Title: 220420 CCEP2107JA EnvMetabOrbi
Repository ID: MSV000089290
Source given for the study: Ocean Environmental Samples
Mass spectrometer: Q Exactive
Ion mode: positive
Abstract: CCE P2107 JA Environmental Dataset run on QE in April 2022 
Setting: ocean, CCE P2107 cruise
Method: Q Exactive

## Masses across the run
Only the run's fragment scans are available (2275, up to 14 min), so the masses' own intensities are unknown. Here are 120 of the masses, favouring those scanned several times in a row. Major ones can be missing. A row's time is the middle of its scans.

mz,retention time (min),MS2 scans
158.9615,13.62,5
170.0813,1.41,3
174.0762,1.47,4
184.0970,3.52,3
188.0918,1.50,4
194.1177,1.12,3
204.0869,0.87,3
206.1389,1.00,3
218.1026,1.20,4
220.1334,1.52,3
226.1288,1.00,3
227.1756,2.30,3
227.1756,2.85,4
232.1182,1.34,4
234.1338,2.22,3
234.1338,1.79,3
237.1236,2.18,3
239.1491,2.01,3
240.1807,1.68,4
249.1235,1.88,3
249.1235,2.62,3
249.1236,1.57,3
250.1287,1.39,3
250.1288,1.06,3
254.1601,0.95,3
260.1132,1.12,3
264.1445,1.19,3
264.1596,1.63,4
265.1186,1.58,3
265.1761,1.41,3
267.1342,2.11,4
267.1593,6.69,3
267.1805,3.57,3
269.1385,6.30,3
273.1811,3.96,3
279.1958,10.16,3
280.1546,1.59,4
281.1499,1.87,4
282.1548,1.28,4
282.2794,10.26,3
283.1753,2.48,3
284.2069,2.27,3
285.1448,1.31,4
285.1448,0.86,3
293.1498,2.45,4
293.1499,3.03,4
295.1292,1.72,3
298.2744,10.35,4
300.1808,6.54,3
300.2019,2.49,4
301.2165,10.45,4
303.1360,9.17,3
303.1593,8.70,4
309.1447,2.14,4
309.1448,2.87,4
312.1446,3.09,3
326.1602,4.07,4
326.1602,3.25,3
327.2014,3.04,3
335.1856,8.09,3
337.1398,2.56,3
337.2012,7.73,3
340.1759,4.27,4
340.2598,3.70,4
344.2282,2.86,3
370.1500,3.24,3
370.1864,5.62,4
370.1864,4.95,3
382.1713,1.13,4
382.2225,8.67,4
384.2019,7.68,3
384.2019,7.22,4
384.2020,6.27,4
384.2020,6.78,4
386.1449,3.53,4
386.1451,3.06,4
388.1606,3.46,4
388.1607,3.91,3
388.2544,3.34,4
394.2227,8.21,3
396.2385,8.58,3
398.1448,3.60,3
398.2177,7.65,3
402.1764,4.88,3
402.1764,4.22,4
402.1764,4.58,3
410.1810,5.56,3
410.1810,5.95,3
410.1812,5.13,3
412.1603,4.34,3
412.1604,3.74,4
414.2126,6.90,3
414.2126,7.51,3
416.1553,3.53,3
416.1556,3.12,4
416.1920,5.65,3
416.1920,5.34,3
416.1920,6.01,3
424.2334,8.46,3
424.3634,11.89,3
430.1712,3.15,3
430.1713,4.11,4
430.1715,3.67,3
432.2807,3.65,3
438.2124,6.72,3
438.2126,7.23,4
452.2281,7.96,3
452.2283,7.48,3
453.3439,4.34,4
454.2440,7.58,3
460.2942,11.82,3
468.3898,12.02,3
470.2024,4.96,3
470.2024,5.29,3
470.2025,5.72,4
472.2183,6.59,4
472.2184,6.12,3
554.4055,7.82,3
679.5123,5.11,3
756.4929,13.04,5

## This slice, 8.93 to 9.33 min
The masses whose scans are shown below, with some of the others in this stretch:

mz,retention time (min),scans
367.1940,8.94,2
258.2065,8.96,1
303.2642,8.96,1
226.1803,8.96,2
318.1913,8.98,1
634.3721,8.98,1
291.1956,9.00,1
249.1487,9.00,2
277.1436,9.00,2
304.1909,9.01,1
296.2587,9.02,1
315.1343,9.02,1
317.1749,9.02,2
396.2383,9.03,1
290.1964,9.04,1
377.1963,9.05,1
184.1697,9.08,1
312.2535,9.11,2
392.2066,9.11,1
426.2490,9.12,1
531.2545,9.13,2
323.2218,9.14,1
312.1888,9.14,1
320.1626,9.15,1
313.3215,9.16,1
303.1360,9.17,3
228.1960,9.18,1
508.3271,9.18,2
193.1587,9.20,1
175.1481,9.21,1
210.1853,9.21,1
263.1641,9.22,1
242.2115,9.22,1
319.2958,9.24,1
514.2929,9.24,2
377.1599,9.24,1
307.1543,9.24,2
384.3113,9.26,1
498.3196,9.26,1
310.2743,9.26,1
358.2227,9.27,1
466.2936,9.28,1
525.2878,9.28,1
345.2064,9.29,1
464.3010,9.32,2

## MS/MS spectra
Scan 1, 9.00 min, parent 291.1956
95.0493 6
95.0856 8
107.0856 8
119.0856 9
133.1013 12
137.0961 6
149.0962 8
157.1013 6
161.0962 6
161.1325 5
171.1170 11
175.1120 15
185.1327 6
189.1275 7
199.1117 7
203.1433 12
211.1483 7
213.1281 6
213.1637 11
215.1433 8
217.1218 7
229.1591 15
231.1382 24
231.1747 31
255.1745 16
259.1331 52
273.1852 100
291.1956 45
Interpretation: Ion C18H27O3+, likely [M+H]+ of C18H26O3; structure open. (p = 0.95).
Peak assignments:
  291.1956 precursor
  273.1852 C18H25O2+ (H2O lost)
  255.1745 C18H23O+ (2 H2O lost)
  231.1747 C16H23O+ (C2H4O2 lost)
  231.1382 C15H19O2+ (C3H8O lost)
  229.1591 C16H21O+ (C2H6O2 lost)
  217.1218 C14H17O2+ (C4H10O lost)
  215.1433 C15H19O+ (C3H8O2 lost)
  213.1637 C16H21+ (C2H6O3 lost)
  213.1281 C15H17O+
  211.1483 C16H19+
  203.1433 C14H19O+ (C4H8O2 lost)
  189.1275 C13H17O+
  185.1327 C14H17+
  175.1120 C12H15O+
  171.1170 C13H15+
  161.1325 C12H17+
  161.0962 C11H13O+
  157.1013 C12H13+
  149.0962 C10H13O+
  137.0961 C9H13O+
  133.1013 C10H13+
  119.0856 C9H11+
  107.0856 C8H11+
  95.0856 C7H11+
  95.0493 C6H7O+

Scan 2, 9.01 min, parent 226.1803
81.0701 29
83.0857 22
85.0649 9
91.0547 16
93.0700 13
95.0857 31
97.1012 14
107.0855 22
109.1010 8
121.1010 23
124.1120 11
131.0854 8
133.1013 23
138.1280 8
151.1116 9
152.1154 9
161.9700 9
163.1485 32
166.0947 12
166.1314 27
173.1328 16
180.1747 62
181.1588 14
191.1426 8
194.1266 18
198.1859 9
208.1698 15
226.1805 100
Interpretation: The ion is C13H24NO2+. (p = 0.98).
Peak assignments:
  226.1805 precursor
  208.1698 C13H22NO+ (H2O lost)
  198.1859 C12H24NO+ (CO lost)
  191.1426 C13H19O+ (H2O + NH3 lost)
  181.1588 C12H21O+ (CH3NO lost)
  180.1747 C12H22N+ (CH2O2 lost)
  173.1328 C13H17+ (2 H2O + NH3 lost)
  163.1485 C12H19+ (CH5NO2 lost)
  151.1116 C10H15O+ (C3H9NO lost)
  138.1280 C9H16N+ (C4H8O2 lost)
  133.1013 C10H13+
  131.0854 C10H11+
  124.1120 C8H14N+
  121.1010 C9H13+
  109.1010 C8H13+
  107.0855 C8H11+
  97.1012 C7H13+
  95.0857 C7H11+
  93.0700 C7H9+
  91.0547 C7H7+
  85.0649 C5H9O+
  83.0857 C6H11+
  81.0701 C6H9+

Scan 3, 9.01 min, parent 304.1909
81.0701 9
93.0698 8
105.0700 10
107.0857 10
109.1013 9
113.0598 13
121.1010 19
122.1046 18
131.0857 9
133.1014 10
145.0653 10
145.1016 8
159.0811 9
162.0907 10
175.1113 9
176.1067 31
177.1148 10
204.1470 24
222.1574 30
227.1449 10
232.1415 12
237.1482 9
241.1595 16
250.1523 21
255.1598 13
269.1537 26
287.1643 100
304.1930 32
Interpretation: The ion is C18H26NO3+. (p = 0.99).
Peak assignments:
  304.1930 precursor
  287.1643 C18H23O3+ (NH3 lost)
  269.1537 C18H21O2+ (H2O + NH3 lost)
  241.1595 C17H21O+ (CH5NO2 lost)
  237.1482 C14H21O3+ (C4H5N lost)
  176.1067 C11H14NO+
  175.1113 C12H15O+
  162.0907 C10H12NO+
  159.0811 C11H11O+
  145.1016 C11H13+
  145.0653 C10H9O+
  133.1014 C10H13+
  131.0857 C10H11+
  121.1010 C9H13+
  113.0598 C6H9O2+
  109.1013 C8H13+
  107.0857 C8H11+
  105.0700 C8H9+
  93.0698 C7H9+
  81.0701 C6H9+

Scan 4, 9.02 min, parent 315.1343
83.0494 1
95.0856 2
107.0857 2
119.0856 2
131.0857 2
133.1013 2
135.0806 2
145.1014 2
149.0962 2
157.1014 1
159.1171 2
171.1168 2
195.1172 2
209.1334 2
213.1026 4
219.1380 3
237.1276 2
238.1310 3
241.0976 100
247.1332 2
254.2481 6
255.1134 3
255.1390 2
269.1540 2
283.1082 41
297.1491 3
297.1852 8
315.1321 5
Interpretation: Ion C17H19N2O4+, likely [M+H]+ of C17H18N2O4; structure open. (p = 0.91).
Peak assignments:
  315.1321 precursor
  283.1082 C16H15N2O3+ (CH4O lost)
  241.0976 C14H13N2O2+ (C3H6O2 lost)

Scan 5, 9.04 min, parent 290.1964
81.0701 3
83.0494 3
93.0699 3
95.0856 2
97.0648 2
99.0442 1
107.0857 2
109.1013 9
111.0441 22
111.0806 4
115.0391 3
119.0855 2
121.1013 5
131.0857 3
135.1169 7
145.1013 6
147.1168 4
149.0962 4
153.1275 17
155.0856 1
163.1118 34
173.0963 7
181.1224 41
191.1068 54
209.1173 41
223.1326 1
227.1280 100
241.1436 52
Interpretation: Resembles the [M+NH4]+ spectrum of 4-Oxododecanedioic acid (O=C(O)CCCCCCCC(=O)CCC(=O)O, m/z 262.1649); the precursor differs by +C2H4. So [M+NH4]+ of C14H24O5. The formula is firmer than the structure.
Peak assignments:
  227.1280 C12H19O4+
  209.1173 C12H17O3+
  191.1068 C12H15O2+
  181.1224 C11H17O2+
  173.0963 C12H13O+
  163.1118 C11H15O+
  155.0856 C12H11+
  153.1275 C10H17O+
  149.0962 C10H13O+
  147.1168 C11H15+
  145.1013 C11H13+
  135.1169 C10H15+
  121.1013 C9H13+
  119.0855 C9H11+
  111.0806 C7H11O+
  111.0441 C6H7O2+
  109.1013 C8H13+
  107.0857 C8H11+
  99.0442 C5H7O2+
  97.0648 C6H9O+
  95.0856 C7H11+
  93.0699 C7H9+
  83.0494 C5H7O+

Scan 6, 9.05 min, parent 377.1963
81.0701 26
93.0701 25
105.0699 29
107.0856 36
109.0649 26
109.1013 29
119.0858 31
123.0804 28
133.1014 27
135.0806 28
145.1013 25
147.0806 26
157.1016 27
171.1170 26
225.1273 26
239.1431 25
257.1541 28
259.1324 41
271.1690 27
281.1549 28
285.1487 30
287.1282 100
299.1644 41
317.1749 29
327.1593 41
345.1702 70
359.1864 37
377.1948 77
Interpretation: The ion is C21H29O6+. (p = 1.00).
Peak assignments:
  377.1948 precursor
  359.1864 C21H27O5+ (H2O lost)
  345.1702 C20H25O5+ (CH4O lost)
  327.1593 C20H23O4+
  317.1749 C19H25O4+ (C2H4O2 lost)
  299.1644 C19H23O3+ (C2H6O3 lost)
  287.1282 C17H19O4+ (C4H10O2 lost)
  285.1487 C18H21O3+ (C3H8O3 lost)
  281.1549 C19H21O2+
  271.1690 C18H23O2+
  259.1324 C16H19O3+
  257.1541 C17H21O2+
  239.1431 C17H19O+
  225.1273 C16H17O+
  171.1170 C13H15+
  157.1016 C12H13+
  147.0806 C10H11O+
  145.1013 C11H13+
  135.0806 C9H11O+
  133.1014 C10H13+
  123.0804 C8H11O+
  119.0858 C9H11+
  109.1013 C8H13+
  109.0649 C7H9O+
  107.0856 C8H11+
  105.0699 C8H9+
  93.0701 C7H9+
  81.0701 C6H9+

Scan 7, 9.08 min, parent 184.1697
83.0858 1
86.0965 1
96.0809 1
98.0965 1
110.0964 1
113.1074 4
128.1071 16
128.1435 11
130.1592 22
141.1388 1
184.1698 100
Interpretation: Ion C11H22NO+, likely [M+H]+ of C11H21NO; structure open. (p = 0.98).
Possible structures for C11H21NO [M+H]+ (probability):
  N,N-dibutylprop-2-enamide, C=CC(=O)N(CCCC)CCCC: 0.14
  other: 0.86
Peak assignments:
  184.1698 precursor
  130.1592 C8H20N+ (C3H2O lost)
  128.1435 C8H18N+ (C3H4O lost)
  128.1071 C7H14NO+ (C4H8 lost)

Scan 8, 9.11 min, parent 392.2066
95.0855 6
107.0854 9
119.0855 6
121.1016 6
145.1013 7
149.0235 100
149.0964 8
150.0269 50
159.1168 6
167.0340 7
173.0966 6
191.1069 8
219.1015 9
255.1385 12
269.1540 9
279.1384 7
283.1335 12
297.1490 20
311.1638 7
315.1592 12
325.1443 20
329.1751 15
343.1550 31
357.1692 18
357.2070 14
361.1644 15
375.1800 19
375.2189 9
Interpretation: Ion C21H30NO6+, likely [M+NH4]+ of C21H26O6; structure open. (p = 0.96).
Peak assignments:
  375.1800 C21H27O6+ (NH3 lost)
  361.1644 C20H25O6+ (CH5N lost)
  357.1692 C21H25O5+ (H2O + NH3 lost)
  343.1550 C20H23O5+
  329.1751 C20H25O4+ (CH5NO2 lost)
  325.1443 C20H21O4+
  315.1592 C19H23O4+ (C2H7NO2 lost)
  311.1638 C20H23O3+
  297.1490 C19H21O3+
  283.1335 C18H19O3+
  279.1384 C19H19O2+
  269.1540 C18H21O2+
  255.1385 C17H19O2+
  219.1015 C13H15O3+
  191.1069 C12H15O2+
  173.0966 C12H13O+
  167.0340 C8H7O4+
  159.1168 C12H15+
  149.0964 C10H13O+
  149.0235 C8H5O3+
  145.1013 C11H13+
  121.1016 C9H13+
  119.0855 C9H11+
  107.0854 C8H11+
  95.0855 C7H11+

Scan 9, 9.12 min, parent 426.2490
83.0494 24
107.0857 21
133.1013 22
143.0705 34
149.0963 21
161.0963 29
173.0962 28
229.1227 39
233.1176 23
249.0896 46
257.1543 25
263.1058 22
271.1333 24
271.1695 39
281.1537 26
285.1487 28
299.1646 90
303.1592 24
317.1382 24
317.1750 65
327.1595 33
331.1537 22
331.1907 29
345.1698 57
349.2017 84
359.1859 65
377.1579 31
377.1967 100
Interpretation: Ion C22H36NO7+, likely [M+NH4]+ of C22H32O7; structure open. (p = 0.96).
Peak assignments:
  377.1967 C21H29O6+
  359.1859 C21H27O5+
  349.2017 C20H29O5+ (C2H7NO2 lost)
  345.1698 C20H25O5+
  331.1907 C20H27O4+
  331.1537 C19H23O5+
  327.1595 C20H23O4+
  317.1750 C19H25O4+
  299.1646 C19H23O3+
  281.1537 C19H21O2+
  233.1176 C14H17O3+
  229.1227 C15H17O2+
  173.0962 C12H13O+
  161.0963 C11H13O+
  149.0963 C10H13O+
  143.0705 C7H11O3+
  133.1013 C10H13+
  107.0857 C8H11+
  83.0494 C5H7O+

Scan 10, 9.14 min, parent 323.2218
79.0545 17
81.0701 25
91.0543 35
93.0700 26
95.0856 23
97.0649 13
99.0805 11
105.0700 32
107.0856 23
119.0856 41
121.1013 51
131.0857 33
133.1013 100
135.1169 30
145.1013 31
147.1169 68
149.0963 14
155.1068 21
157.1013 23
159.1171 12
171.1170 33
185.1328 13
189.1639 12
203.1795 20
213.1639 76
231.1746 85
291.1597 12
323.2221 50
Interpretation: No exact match. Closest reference: Dihydrotestosterone, CC12CCC3C(CCC4CC(=O)CCC43C)C1CCC2O ([M+H]+ 291.2319), shifted by +31.9898 (+O2). Likely C19H30O4, observed as [M+H]+. Treat the relationship as a lead only.
Peak assignments:
  323.2221 precursor
  213.1639 C16H21+
  203.1795 C15H23+
  189.1639 C14H21+
  171.1170 C13H15+
  159.1171 C12H15+
  157.1013 C12H13+
  155.1068 C9H15O2+
  147.1169 C11H15+
  145.1013 C11H13+
  135.1169 C10H15+
  133.1013 C10H13+
  131.0857 C10H11+
  121.1013 C9H13+
  119.0856 C9H11+
  107.0856 C8H11+
  105.0700 C8H9+
  99.0805 C6H11O+
  97.0649 C6H9O+
  95.0856 C7H11+
  93.0700 C7H9+
  91.0543 C7H7+
  81.0701 C6H9+
  79.0545 C6H7+

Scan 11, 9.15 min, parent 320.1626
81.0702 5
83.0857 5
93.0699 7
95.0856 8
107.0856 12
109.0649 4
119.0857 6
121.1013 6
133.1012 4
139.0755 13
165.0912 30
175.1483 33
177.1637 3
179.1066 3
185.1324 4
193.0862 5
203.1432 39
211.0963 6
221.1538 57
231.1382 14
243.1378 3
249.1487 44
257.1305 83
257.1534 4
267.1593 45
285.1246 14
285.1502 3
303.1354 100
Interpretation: The ion is C15H27ClNO4+. (p = 0.99).
Peak assignments:
  303.1354 C15H24ClO4+ (NH3 lost)
  285.1246 C15H22ClO3+ (H2O + NH3 lost)
  257.1305 C14H22ClO2+ (CH5NO2 lost)
  221.1538 C14H21O2+
  203.1432 C14H19O+
  185.1324 C14H17+
  175.1483 C13H19+
  165.0912 C10H13O2+
  139.0755 C8H11O2+
  133.1012 C10H13+
  121.1013 C9H13+
  119.0857 C9H11+
  107.0856 C8H11+
  95.0856 C7H11+
  93.0699 C7H9+
  83.0857 C6H11+
  81.0702 C6H9+

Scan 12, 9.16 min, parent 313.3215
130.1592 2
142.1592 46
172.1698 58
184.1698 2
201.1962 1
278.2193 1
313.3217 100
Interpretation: Ion C19H41N2O+, likely [M+H]+ of C19H40N2O; structure open. (p = 1.00). Likely class: Carboxylic acids and derivatives.
Possible structures for C19H40N2O [M+H]+ (probability):
  CCCCCCCCNCCC(=O)NCCCCCCCC (in silico): 0.10
  other: 0.90
Peak assignments:
  313.3217 precursor
  172.1698 C10H22NO+
  142.1592 C9H20N+

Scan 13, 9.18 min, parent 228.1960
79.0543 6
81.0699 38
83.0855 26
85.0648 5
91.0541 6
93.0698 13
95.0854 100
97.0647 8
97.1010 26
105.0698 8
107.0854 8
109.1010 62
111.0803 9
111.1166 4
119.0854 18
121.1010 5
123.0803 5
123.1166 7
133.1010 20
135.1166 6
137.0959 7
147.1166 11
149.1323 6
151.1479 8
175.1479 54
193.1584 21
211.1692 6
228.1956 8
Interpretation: The ion is C13H26NO2+. (p = 1.00).
Peak assignments:
  228.1956 precursor
  211.1692 C13H23O2+ (NH3 lost)
  193.1584 C13H21O+ (H2O + NH3 lost)
  175.1479 C13H19+ (2 H2O + NH3 lost)
  151.1479 C11H19+ (C2H7NO2 lost)
  149.1323 C11H17+
  147.1166 C11H15+
  135.1166 C10H15+
  133.1010 C10H13+
  123.1166 C9H15+
  123.0803 C8H11O+
  121.1010 C9H13+
  119.0854 C9H11+
  111.0803 C7H11O+
  109.1010 C8H13+
  107.0854 C8H11+
  105.0698 C8H9+
  97.1010 C7H13+
  97.0647 C6H9O+
  95.0854 C7H11+
  93.0698 C7H9+
  91.0541 C7H7+
  85.0648 C5H9O+
  83.0855 C6H11+
  81.0699 C6H9+
  79.0543 C6H7+

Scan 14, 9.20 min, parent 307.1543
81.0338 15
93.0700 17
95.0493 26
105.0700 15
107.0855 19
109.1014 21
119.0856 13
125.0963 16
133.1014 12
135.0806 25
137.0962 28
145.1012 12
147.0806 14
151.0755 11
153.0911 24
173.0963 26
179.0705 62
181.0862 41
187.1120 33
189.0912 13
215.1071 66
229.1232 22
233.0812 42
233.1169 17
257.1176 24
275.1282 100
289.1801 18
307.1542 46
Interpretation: Ion C17H23O5+, likely [M+H]+ of C17H22O5; structure open. (p = 0.92).
Peak assignments:
  307.1542 precursor
  275.1282 C16H19O4+ (CH4O lost)
  257.1176 C16H17O3+
  233.1169 C14H17O3+ (C3H6O2 lost)
  233.0812 C13H13O4+ (C4H10O lost)
  229.1232 C15H17O2+ (C2H6O3 lost)
  215.1071 C14H15O2+ (C3H8O3 lost)
  189.0912 C12H13O2+
  187.1120 C13H15O+
  181.0862 C10H13O3+
  179.0705 C10H11O3+
  173.0963 C12H13O+
  153.0911 C9H13O2+
  151.0755 C9H11O2+
  147.0806 C10H11O+
  145.1012 C11H13+
  137.0962 C9H13O+
  135.0806 C9H11O+
  133.1014 C10H13+
  125.0963 C8H13O+
  119.0856 C9H11+
  109.1014 C8H13+
  107.0855 C8H11+
  105.0700 C8H9+
  95.0493 C6H7O+
  93.0700 C7H9+
  81.0338 C5H5O+

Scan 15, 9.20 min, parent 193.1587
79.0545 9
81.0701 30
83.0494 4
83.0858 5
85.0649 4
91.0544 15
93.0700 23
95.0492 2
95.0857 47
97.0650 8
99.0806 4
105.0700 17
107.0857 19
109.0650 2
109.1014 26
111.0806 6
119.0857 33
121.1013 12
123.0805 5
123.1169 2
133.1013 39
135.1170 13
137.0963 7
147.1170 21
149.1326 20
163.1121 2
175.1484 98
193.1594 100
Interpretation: The ion is C13H21O+. Possibly formed in the source. (p = 1.00).
Peak assignments:
  193.1594 precursor
  175.1484 C13H19+ (H2O lost)
  149.1326 C11H17+ (C2H4O lost)
  147.1170 C11H15+ (C2H6O lost)
  137.0963 C9H13O+ (C4H8 lost)
  135.1170 C10H15+ (C3H6O lost)
  133.1013 C10H13+ (C3H8O lost)
  123.0805 C8H11O+ (C5H10 lost)
  121.1013 C9H13+ (C4H8O lost)
  119.0857 C9H11+ (C4H10O lost)
  111.0806 C7H11O+ (C6H10 lost)
  109.1014 C8H13+ (C5H8O lost)
  107.0857 C8H11+ (C5H10O lost)
  105.0700 C8H9+ (C5H12O lost)
  97.0650 C6H9O+ (C7H12 lost)
  95.0857 C7H11+ (C6H10O lost)
  93.0700 C7H9+
  91.0544 C7H7+
  85.0649 C5H9O+
  83.0858 C6H11+
  81.0701 C6H9+
  79.0545 C6H7+

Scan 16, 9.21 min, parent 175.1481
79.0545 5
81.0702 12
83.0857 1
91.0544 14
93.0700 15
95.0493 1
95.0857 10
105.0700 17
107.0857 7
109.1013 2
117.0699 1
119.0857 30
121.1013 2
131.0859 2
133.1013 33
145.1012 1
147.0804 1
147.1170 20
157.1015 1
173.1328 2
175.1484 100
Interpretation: The ion is C13H19+. Possibly formed in the source. (p = 1.00).
Peak assignments:
  175.1484 precursor
  147.1170 C11H15+ (C2H4 lost)
  133.1013 C10H13+ (C3H6 lost)
  131.0859 C10H11+ (C3H8 lost)
  121.1013 C9H13+ (C4H6 lost)
  119.0857 C9H11+ (C4H8 lost)
  109.1013 C8H13+ (C5H6 lost)
  107.0857 C8H11+ (C5H8 lost)
  105.0700 C8H9+ (C5H10 lost)
  95.0857 C7H11+ (C6H8 lost)
  93.0700 C7H9+ (C6H10 lost)
  91.0544 C7H7+ (C6H12 lost)
  81.0702 C6H9+ (C7H10 lost)
  79.0545 C6H7+ (C7H12 lost)

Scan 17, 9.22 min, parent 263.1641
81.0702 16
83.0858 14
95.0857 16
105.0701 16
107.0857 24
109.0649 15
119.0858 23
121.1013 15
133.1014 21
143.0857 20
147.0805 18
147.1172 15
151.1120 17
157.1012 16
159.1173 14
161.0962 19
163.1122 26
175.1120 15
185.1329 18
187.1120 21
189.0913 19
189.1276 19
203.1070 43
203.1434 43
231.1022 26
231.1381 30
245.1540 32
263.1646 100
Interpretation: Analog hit: Damsin | C=C1C(=O)OC2C1CCC(C)C1CCC(=O)C12C | [M+H]+ | delta +14.0157 | +CH2. Likely C16H22O3, observed as [M+H]+. The formula is firmer than the structure.
Peak assignments:
  263.1646 precursor
  245.1540 C16H21O2+ (H2O lost)
  231.1381 C15H19O2+ (CH4O lost)
  203.1434 C14H19O+ (C2H4O2 lost)
  203.1070 C13H15O2+ (C3H8O lost)
  189.1276 C13H17O+ (C3H6O2 lost)
  189.0913 C12H13O2+ (C4H10O lost)
  187.1120 C13H15O+ (C3H8O2 lost)
  185.1329 C14H17+ (C2H6O3 lost)
  175.1120 C12H15O+ (C4H8O2 lost)
  161.0962 C11H13O+
  159.1173 C12H15+
  157.1012 C12H13+
  151.1120 C10H15O+
  147.1172 C11H15+
  147.0805 C10H11O+
  143.0857 C11H11+
  133.1014 C10H13+
  121.1013 C9H13+
  119.0858 C9H11+
  109.0649 C7H9O+
  107.0857 C8H11+
  105.0701 C8H9+
  95.0857 C7H11+
  81.0702 C6H9+

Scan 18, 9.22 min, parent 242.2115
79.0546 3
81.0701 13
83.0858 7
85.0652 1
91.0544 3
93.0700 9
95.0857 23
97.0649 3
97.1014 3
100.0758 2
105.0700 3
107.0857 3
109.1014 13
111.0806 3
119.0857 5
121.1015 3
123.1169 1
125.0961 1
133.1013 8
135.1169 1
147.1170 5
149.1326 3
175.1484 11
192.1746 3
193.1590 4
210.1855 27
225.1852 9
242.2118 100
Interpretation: The ion is C14H28NO2+. (p = 1.00).
Peak assignments:
  242.2118 precursor
  225.1852 C14H25O2+ (NH3 lost)
  210.1855 C13H24NO+ (CH4O lost)
  193.1590 C13H21O+
  192.1746 C13H22N+
  175.1484 C13H19+
  149.1326 C11H17+
  147.1170 C11H15+
  133.1013 C10H13+
  125.0961 C8H13O+
  123.1169 C9H15+
  121.1015 C9H13+
  119.0857 C9H11+
  111.0806 C7H11O+
  109.1014 C8H13+
  107.0857 C8H11+
  105.0700 C8H9+
  100.0758 C5H10NO+
  97.1014 C7H13+
  97.0649 C6H9O+
  95.0857 C7H11+
  93.0700 C7H9+
  91.0544 C7H7+
  85.0652 C5H9O+
  83.0858 C6H11+
  81.0701 C6H9+
  79.0546 C6H7+

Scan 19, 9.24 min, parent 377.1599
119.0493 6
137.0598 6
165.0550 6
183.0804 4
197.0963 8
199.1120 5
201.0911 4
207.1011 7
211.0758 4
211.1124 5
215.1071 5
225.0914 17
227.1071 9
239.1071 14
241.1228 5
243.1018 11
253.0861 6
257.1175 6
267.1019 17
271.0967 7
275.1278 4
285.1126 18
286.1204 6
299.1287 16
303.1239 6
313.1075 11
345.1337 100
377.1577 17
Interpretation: The ion is C20H25O7+. (p = 0.98).
Peak assignments:
  377.1577 precursor
  345.1337 C19H21O6+ (CH4O lost)
  313.1075 C18H17O5+
  303.1239 C17H19O5+ (C3H6O2 lost)
  299.1287 C18H19O4+ (C2H6O3 lost)
  285.1126 C17H17O4+ (C3H8O3 lost)
  271.0967 C16H15O4+
  267.1019 C17H15O3+
  257.1175 C16H17O3+
  243.1018 C15H15O3+
  241.1228 C16H17O2+
  239.1071 C16H15O2+
  227.1071 C15H15O2+
  225.0914 C15H13O2+
  215.1071 C14H15O2+
  211.1124 C15H15O+
  207.1011 C12H15O3+
  201.0911 C13H13O2+
  199.1120 C14H15O+
  197.0963 C14H13O+
  183.0804 C13H11O+
  165.0550 C9H9O3+
  137.0598 C8H9O2+
  119.0493 C8H7O+

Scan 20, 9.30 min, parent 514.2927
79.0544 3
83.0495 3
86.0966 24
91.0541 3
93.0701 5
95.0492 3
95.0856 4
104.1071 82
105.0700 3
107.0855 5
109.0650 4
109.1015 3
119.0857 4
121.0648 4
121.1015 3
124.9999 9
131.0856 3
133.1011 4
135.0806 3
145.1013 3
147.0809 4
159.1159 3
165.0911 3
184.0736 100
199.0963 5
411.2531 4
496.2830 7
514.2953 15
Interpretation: lysophosphatidylcholine; LPC 18:5; C26H44NO7P; [M+H]+.
Peak assignments:
  514.2953 precursor
  496.2830 C26H43NO6P+ (H2O lost)
  411.2531 C26H35O4+
  199.0963 C10H15O4+
  184.0736 C5H15NO4P+
  124.9999 C2H6O4P+
  107.0855 C8H11+
  104.1071 C5H14NO+
  95.0856 C7H11+
  93.0701 C7H9+
  86.0966 C5H12N+

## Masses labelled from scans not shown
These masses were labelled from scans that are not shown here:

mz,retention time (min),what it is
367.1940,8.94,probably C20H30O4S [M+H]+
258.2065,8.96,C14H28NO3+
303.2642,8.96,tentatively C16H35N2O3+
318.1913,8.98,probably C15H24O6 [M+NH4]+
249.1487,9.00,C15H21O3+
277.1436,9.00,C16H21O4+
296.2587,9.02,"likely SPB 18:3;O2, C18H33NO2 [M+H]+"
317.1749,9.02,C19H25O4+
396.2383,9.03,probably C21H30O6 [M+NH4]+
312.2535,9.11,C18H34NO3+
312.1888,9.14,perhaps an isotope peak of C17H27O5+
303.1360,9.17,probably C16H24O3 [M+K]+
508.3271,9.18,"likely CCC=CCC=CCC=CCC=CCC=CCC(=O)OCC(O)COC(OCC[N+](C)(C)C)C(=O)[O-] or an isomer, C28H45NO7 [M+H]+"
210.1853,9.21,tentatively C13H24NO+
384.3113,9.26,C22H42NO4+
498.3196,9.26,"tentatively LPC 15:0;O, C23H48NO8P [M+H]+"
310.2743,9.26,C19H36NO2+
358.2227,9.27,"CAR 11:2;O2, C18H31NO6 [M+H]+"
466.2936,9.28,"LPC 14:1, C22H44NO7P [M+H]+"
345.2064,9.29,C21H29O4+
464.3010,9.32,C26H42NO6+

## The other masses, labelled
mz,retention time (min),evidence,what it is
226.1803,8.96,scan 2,C13H24NO2+
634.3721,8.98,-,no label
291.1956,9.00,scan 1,probably C18H26O3 [M+H]+
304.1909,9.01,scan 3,C18H26NO3+
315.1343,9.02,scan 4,probably C17H18N2O4 [M+H]+
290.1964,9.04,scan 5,probably C14H24O5 [M+NH4]+
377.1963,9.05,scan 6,C21H29O6+
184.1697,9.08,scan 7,probably C11H21NO [M+H]+
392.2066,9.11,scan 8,probably C21H26O6 [M+NH4]+
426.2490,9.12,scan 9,probably C22H32O7 [M+NH4]+
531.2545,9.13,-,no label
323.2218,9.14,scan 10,probably C19H30O4 [M+H]+
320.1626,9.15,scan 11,C15H27ClNO4+
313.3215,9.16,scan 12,probably C19H40N2O [M+H]+
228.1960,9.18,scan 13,C13H26NO2+
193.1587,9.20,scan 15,C13H21O+
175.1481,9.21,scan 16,C13H19+
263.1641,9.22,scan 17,probably C16H22O3 [M+H]+
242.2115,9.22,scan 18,C14H28NO2+
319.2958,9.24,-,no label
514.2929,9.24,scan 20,"LPC 18:5, C26H44NO7P [M+H]+"
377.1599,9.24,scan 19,C20H25O7+
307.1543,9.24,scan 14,probably C17H22O5 [M+H]+
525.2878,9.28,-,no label